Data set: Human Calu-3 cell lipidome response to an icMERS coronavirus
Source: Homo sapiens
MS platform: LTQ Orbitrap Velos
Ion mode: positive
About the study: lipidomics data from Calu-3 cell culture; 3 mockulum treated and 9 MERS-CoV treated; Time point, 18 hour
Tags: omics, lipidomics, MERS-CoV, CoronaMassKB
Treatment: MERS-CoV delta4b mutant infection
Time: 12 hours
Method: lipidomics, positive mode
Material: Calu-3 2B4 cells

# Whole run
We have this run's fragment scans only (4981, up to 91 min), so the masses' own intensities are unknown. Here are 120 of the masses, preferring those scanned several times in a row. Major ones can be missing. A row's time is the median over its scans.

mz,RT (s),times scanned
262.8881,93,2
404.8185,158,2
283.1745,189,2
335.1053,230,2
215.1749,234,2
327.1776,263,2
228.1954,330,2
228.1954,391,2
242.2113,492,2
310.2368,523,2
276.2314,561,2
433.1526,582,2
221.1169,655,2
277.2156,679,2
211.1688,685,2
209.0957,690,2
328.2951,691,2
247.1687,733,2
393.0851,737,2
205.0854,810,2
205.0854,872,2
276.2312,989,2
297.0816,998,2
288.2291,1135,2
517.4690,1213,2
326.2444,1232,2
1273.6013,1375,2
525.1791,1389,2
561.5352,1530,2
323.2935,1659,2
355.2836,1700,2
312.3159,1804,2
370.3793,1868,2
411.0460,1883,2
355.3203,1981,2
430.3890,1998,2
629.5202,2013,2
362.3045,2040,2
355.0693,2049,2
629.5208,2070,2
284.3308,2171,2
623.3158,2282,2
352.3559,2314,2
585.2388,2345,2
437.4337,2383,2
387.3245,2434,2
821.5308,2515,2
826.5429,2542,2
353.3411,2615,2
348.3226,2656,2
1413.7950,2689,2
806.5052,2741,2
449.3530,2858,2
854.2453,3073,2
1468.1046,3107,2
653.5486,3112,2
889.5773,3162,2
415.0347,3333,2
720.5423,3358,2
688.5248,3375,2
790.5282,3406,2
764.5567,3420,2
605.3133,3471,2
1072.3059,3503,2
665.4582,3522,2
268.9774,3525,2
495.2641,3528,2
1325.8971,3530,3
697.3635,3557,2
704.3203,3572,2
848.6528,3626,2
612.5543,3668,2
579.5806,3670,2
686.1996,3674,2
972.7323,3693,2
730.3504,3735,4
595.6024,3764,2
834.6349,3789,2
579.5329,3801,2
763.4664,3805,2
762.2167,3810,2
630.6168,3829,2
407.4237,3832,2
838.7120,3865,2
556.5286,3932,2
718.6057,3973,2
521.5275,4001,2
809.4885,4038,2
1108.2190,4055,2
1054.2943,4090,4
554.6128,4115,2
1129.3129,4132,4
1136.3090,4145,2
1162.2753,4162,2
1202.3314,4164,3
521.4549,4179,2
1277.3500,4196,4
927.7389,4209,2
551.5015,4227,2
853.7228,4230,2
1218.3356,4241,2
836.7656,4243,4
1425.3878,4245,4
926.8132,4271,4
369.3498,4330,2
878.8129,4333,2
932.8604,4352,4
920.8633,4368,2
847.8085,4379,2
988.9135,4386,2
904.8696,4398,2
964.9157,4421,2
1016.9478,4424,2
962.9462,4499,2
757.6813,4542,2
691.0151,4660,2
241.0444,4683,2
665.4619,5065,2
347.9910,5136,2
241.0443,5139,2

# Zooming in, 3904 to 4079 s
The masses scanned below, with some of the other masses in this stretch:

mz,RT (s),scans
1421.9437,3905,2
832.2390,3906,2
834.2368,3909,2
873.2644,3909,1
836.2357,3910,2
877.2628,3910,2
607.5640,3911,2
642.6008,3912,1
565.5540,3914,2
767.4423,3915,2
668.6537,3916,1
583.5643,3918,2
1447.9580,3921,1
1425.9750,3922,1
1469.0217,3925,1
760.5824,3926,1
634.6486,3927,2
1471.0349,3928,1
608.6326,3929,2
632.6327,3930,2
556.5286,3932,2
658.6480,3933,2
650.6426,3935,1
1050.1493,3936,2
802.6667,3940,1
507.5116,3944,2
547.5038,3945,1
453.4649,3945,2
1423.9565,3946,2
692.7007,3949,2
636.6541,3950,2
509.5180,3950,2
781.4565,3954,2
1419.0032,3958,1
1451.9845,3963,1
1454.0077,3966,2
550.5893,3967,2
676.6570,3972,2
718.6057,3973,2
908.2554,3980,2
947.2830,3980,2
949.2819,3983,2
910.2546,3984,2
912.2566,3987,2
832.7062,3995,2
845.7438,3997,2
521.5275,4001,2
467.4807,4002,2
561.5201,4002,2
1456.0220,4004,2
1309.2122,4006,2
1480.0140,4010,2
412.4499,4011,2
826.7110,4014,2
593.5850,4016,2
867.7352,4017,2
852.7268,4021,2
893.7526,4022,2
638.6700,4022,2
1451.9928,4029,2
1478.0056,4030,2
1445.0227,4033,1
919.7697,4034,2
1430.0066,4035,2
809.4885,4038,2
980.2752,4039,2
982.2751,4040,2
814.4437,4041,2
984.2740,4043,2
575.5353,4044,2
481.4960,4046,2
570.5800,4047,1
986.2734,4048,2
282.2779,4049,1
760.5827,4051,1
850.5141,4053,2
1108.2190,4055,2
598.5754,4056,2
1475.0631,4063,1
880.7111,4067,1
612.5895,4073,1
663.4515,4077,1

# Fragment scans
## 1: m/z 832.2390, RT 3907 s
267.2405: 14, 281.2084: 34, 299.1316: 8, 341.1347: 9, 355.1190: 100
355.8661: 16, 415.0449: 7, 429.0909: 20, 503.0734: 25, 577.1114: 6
Likely siloxane background ion. A better scan would help confirm this.

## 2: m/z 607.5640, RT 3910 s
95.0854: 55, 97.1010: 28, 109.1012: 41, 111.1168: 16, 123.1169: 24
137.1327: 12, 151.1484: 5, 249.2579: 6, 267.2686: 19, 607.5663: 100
Ion formula C39H75O4+; adduct and structure open. Class: Glycerolipids.
Peak assignments: 607.5663 = C39H75O4+ (precursor); 267.2686 = C18H35O+; 249.2579 = C18H33+; 151.1484 = C11H19+; 137.1327 = C10H17+; 123.1169 = C9H15+; 111.1168 = C8H15+; 109.1012 = C8H13+; 97.1010 = C7H13+; 95.0854 = C7H11+

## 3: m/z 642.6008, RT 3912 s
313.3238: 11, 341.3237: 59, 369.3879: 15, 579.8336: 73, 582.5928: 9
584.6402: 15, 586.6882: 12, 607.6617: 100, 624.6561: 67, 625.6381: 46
Tentative composition C39H80NO5+.

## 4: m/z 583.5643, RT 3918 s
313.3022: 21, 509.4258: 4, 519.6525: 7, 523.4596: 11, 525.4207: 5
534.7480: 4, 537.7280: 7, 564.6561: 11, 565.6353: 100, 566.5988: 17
Tentative composition C37H75O4+. A better scan would help confirm this.

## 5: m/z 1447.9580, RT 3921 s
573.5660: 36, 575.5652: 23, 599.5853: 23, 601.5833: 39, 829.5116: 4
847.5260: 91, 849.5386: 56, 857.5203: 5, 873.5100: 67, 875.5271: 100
Tentative composition C79H142NaO17P2+. Another ion of the same compound would help confirm this. Some main peaks are unassigned, so the spectrum may be mixed.

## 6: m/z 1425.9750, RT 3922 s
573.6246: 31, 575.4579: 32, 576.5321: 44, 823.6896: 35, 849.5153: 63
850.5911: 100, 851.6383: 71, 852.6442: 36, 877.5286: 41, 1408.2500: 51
Tentative composition C77H144NaO17P2+. A better scan would help confirm this. Some main peaks are unassigned, so the spectrum may be mixed.

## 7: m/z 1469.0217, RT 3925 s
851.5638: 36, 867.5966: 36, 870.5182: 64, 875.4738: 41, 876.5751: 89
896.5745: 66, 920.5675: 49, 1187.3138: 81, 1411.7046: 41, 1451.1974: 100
Tentative composition C81H148NO17P2+. A better scan would help confirm this. Some main peaks are unassigned, so the spectrum may be mixed.

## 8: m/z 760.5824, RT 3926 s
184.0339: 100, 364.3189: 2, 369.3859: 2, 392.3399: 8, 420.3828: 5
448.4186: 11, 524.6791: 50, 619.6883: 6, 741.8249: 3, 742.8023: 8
Tentative composition C42H83NO8P+. A better scan would help confirm this.

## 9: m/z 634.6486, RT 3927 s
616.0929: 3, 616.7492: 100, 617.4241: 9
Ion formula C42H84NO2+; adduct and structure open. A better scan would help confirm this. Some main peaks are unassigned, so the spectrum may be mixed.

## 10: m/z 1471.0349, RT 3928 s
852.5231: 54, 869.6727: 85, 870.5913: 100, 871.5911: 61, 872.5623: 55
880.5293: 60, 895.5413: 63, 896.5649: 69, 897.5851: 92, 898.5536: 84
Tentative composition C81H150NO17P2+. A better scan would help confirm this. Some main peaks are unassigned, so the spectrum may be mixed.

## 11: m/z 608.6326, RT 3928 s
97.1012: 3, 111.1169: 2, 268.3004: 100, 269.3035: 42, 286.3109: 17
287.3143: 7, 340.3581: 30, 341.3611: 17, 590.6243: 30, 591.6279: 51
C40H82NO2+; most likely C40H81NO2 as [M+H]+. No structure assigned.
Peak assignments: 590.6243 = C40H80NO+ loss of H2O; 340.3581 = C22H46NO+; 286.3109 = C18H40NO+; 268.3004 = C18H38N+
Chance of each structure for C40H81NO2 [M+H]+: N-[(2S,3R)-3-hydroxyoctadecan-2-yl]docosanamide, CCCCCCCCCCCCCCCCCCCCCC(=O)NC(C)C(O)CCCCCCCCCCCCCCC 22%; CCCCCCCCCCCCCCCCCCCCCC(=O)NC(CO)CCCCCCCCCCCCCCCC (in silico) 3%; other 75%

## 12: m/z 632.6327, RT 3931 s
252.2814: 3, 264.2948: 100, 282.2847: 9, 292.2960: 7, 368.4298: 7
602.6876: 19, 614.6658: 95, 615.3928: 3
Ion formula C42H82NO2+; adduct and structure open. A better scan would help confirm this. Some main peaks are unassigned, so the spectrum may be mixed.

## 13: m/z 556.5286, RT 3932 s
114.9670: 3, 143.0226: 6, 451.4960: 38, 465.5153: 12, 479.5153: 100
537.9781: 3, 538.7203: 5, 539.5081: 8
Tentative composition C34H70NO4+. A better scan would help confirm this.

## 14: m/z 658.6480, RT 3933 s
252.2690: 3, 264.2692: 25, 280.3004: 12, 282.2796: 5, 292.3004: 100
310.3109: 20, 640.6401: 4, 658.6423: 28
Ion formula C44H84NO2+; adduct and structure open. Class: Sphingolipids.
Peak assignments: 310.3109 = C20H40NO+; 292.3004 = C20H38N+; 282.2796 = C18H36NO+; 280.3004 = C19H38N+; 264.2692 = C18H34N+

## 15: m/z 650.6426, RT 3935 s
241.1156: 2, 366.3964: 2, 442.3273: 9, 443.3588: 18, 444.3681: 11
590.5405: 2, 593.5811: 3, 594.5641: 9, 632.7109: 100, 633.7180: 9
Tentative composition C42H84NO3+.

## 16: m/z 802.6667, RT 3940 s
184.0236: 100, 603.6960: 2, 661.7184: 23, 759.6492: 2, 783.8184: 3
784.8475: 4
Tentative composition C46H93NO7P+. A better scan would help confirm this.

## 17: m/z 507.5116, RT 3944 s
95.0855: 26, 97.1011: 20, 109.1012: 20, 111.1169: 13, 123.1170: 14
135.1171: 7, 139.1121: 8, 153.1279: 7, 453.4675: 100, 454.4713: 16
Tentative composition C34H67O2+.
Peak assignments: 453.4675 = C30H61O2+ loss of C4H6; 153.1279 = C10H17O+; 139.1121 = C9H15O+; 135.1171 = C10H15+; 123.1170 = C9H15+; 111.1169 = C8H15+; 109.1012 = C8H13+; 97.1011 = C7H13+; 95.0855 = C7H11+

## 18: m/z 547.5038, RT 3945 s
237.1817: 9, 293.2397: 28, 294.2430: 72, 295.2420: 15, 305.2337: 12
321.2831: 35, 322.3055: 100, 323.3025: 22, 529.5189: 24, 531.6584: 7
Tentative composition C34H68NaO3+. Another ion of the same compound would help confirm this.

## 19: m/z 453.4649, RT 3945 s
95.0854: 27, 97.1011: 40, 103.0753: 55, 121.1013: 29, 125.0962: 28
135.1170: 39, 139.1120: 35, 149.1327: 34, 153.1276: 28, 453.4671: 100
Tentative composition C30H61O2+. Class: Fatty Acyls.
Peak assignments: 453.4671 = C30H61O2+ (precursor); 153.1276 = C10H17O+; 149.1327 = C11H17+; 139.1120 = C9H15O+; 135.1170 = C10H15+; 125.0962 = C8H13O+; 121.1013 = C9H13+; 103.0753 = C5H11O2+; 97.1011 = C7H13+; 95.0854 = C7H11+

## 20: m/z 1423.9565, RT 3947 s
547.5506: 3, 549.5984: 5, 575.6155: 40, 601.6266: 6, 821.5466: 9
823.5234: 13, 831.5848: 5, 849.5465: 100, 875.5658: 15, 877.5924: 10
Tentative composition C77H142NaO17P2+. A better scan would help confirm this. Some main peaks are unassigned, so the spectrum may be mixed.

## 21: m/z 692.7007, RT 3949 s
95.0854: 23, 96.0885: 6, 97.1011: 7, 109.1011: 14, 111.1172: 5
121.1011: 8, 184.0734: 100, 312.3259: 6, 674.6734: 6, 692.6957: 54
Fragments with one fitting formula: 121.1011 C9H13+, 111.1172 C8H15+, 109.1011 C8H13+, 97.1011 C7H13+, 95.0854 C7H11+.

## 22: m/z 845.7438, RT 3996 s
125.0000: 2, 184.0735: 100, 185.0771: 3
A weak lead: PE-Cer 47:0;O2, C49H101N2O6P, [M+H]+. A better scan would help confirm this.
Peak assignments: 184.0735 = C5H15NO4P+

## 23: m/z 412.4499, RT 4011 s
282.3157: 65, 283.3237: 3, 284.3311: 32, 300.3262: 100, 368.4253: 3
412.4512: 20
C27H58NO+; most likely C27H58NO as [M]+. No structure assigned. Class: Organonitrogen compounds.
Peak assignments: 412.4512 = C27H58NO+ (precursor); 300.3262 = C19H42NO+; 284.3311 = C19H42N+; 282.3157 = C19H40N+

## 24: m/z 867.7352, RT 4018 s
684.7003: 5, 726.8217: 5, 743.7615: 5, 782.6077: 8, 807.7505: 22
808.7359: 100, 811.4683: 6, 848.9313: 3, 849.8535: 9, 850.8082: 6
Tentative composition C51H99N2O8+. Another ion of the same compound would help confirm this.

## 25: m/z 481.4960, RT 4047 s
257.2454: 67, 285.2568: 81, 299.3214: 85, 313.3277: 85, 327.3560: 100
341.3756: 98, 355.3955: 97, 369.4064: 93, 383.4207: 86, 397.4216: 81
Tentative composition C32H65O2+. A better scan would help confirm this. Some main peaks are unassigned, so the spectrum may be mixed.

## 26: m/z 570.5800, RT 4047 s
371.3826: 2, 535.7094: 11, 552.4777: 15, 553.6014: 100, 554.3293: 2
Tentative composition C36H76NO3+. Some main peaks are unassigned, so the spectrum may be mixed.

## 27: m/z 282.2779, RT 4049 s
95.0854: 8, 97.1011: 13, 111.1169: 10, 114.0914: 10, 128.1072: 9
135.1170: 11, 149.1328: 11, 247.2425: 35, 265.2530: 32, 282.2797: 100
A weak lead: FA 18:1 amide, C18H35NO, [M+H]+.
Peak assignments: 282.2797 = C18H36NO+ (precursor); 265.2530 = C18H33O+ loss of NH3; 247.2425 = C18H31+ loss of H2O + NH3; 149.1328 = C11H17+; 135.1170 = C10H15+; 128.1072 = C7H14NO+; 114.0914 = C6H12NO+; 111.1169 = C8H15+; 97.1011 = C7H13+; 95.0854 = C7H11+

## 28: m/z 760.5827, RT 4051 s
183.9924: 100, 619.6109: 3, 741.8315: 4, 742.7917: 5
Tentative composition C42H83NO8P+. A better scan would help confirm this.
Peak assignments: 183.9924 = C7H5O4P+•

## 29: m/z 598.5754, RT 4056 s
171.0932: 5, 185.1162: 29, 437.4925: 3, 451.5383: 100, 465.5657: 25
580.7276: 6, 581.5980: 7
Tentative composition C37H76NO4+. A better scan would help confirm this. Some main peaks are unassigned, so the spectrum may be mixed.

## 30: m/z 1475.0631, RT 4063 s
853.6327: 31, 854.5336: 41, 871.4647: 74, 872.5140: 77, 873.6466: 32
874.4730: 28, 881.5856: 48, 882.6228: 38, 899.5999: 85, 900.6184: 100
Tentative composition C81H154NO17P2+. A better scan would help confirm this. Some main peaks are unassigned, so the spectrum may be mixed.

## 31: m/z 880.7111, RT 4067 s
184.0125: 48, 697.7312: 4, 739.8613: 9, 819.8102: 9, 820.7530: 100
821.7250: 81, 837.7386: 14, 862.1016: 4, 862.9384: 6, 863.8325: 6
Ion formula C50H100NNaO7P+; adduct and structure open. Another ion of the same compound would help confirm this.

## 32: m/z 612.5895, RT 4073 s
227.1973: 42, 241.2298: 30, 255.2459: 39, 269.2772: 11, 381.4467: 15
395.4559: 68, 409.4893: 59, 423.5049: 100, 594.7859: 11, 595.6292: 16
Tentative composition C38H78NO4+. A better scan would help confirm this. Some main peaks are unassigned, so the spectrum may be mixed.

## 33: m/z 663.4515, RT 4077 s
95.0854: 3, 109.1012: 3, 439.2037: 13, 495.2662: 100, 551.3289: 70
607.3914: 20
[M+H]+ of C42H63O4P; probably Tris(2,4-di-tert-butylphenyl)phosphate, CC(C)(C)c1ccc(OP(=O)(Oc2ccc(C(C)(C)C)cc2C(C)(C)C)Oc2ccc(C(C)(C)C)cc2C(C)(C)C)c(C(C)(C)C)c1 or a near isomer. Class: Organic phosphoric acids and derivatives.
Peak assignments: 607.3914 = C38H56O4P+ loss of C4H8; 551.3289 = C34H48O4P+; 495.2662 = C30H40O4P+; 439.2037 = C26H32O4P+
Chance of each structure for C42H63O4P [M+H]+: Tris(2,4-di-tert-butylphenyl)phosphate, CC(C)(C)c1ccc(OP(=O)(Oc2ccc(C(C)(C)C)cc2C(C)(C)C)Oc2ccc(C(C)(C)C)cc2C(C)(C)C)c(C(C)(C)C)c1 40%; tris(3,5-ditert-butylphenyl) phosphate, CC(C)(C)c1cc(OP(=O)(Oc2cc(C(C)(C)C)cc(C(C)(C)C)c2)Oc2cc(C(C)(C)C)cc(C(C)(C)C)c2)cc(C(C)(C)C)c1 4%; other 56%

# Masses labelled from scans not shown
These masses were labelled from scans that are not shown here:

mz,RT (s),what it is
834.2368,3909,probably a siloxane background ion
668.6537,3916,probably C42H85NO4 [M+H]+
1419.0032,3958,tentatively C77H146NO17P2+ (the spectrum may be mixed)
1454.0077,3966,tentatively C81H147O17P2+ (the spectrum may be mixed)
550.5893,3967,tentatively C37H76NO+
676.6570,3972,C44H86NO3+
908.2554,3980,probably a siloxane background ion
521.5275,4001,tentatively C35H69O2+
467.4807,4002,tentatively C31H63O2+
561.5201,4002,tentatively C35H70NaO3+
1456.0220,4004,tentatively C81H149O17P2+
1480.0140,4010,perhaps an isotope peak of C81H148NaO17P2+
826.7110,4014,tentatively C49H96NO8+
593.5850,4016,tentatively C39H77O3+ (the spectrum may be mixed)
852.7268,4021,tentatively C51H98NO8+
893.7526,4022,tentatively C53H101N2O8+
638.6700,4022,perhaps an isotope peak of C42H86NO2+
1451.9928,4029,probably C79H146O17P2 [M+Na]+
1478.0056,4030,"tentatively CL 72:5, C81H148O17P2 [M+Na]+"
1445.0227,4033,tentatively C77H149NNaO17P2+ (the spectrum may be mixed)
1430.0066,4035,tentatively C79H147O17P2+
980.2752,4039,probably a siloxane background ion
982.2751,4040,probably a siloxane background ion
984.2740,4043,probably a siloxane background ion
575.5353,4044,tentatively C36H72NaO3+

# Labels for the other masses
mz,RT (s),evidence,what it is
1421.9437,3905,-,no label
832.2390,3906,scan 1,probably a siloxane background ion
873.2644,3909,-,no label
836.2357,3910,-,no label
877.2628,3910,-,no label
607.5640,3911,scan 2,C39H75O4+
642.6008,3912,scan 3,tentatively C39H80NO5+
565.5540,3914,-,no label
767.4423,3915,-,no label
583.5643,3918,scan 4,tentatively C37H75O4+
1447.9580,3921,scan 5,tentatively C79H142NaO17P2+ (the spectrum may be mixed)
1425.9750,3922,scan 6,tentatively C77H144NaO17P2+ (the spectrum may be mixed)
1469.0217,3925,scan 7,tentatively C81H148NO17P2+ (the spectrum may be mixed)
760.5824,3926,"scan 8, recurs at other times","tentatively C42H83NO8P+ (perhaps background, or a peak's tail)"
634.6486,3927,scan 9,probably C42H84NO2+ (the spectrum may be mixed)
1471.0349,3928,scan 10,tentatively C81H150NO17P2+ (the spectrum may be mixed)
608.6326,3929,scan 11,probably C40H81NO2 [M+H]+
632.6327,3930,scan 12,probably C42H82NO2+ (the spectrum may be mixed)
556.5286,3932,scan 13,tentatively C34H70NO4+
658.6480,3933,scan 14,C44H84NO2+
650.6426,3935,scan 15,tentatively C42H84NO3+
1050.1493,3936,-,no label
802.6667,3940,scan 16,tentatively C46H93NO7P+
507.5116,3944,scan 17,tentatively C34H67O2+
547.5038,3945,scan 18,tentatively C34H68NaO3+
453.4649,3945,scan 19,tentatively C30H61O2+
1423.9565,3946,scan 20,tentatively C77H142NaO17P2+ (the spectrum may be mixed)
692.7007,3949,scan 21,no label
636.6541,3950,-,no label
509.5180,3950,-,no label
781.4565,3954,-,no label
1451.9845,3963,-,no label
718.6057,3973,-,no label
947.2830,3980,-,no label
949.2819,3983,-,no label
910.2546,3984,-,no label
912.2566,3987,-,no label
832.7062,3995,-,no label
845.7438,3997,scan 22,"tentatively PE-Cer 47:0;O2, C49H101N2O6P [M+H]+"
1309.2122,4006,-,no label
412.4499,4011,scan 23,probably C27H58NO [M]+
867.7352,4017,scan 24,tentatively C51H99N2O8+
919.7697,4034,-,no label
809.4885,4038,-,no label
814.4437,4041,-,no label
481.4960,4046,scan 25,tentatively C32H65O2+ (the spectrum may be mixed)
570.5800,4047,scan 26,tentatively C36H76NO3+ (the spectrum may be mixed)
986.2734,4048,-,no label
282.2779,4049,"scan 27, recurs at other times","tentatively FA 18:1 amide, C18H35NO [M+H]+, usually a lab contaminant (perhaps background, or a peak's tail)"
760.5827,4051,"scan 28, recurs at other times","tentatively C42H83NO8P+ (perhaps background, or a peak's tail)"
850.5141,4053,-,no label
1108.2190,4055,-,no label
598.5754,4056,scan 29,tentatively C37H76NO4+ (the spectrum may be mixed)
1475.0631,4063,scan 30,tentatively C81H154NO17P2+ (the spectrum may be mixed)
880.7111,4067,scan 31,probably C50H100NNaO7P+
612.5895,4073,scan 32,tentatively C38H78NO4+ (the spectrum may be mixed)
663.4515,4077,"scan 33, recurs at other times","likely Tris(2,4-di-tert-butylphenyl)phosphate or an isomer, C42H63O4P [M+H]+, usually a lab contaminant (perhaps background, or a peak's tail)"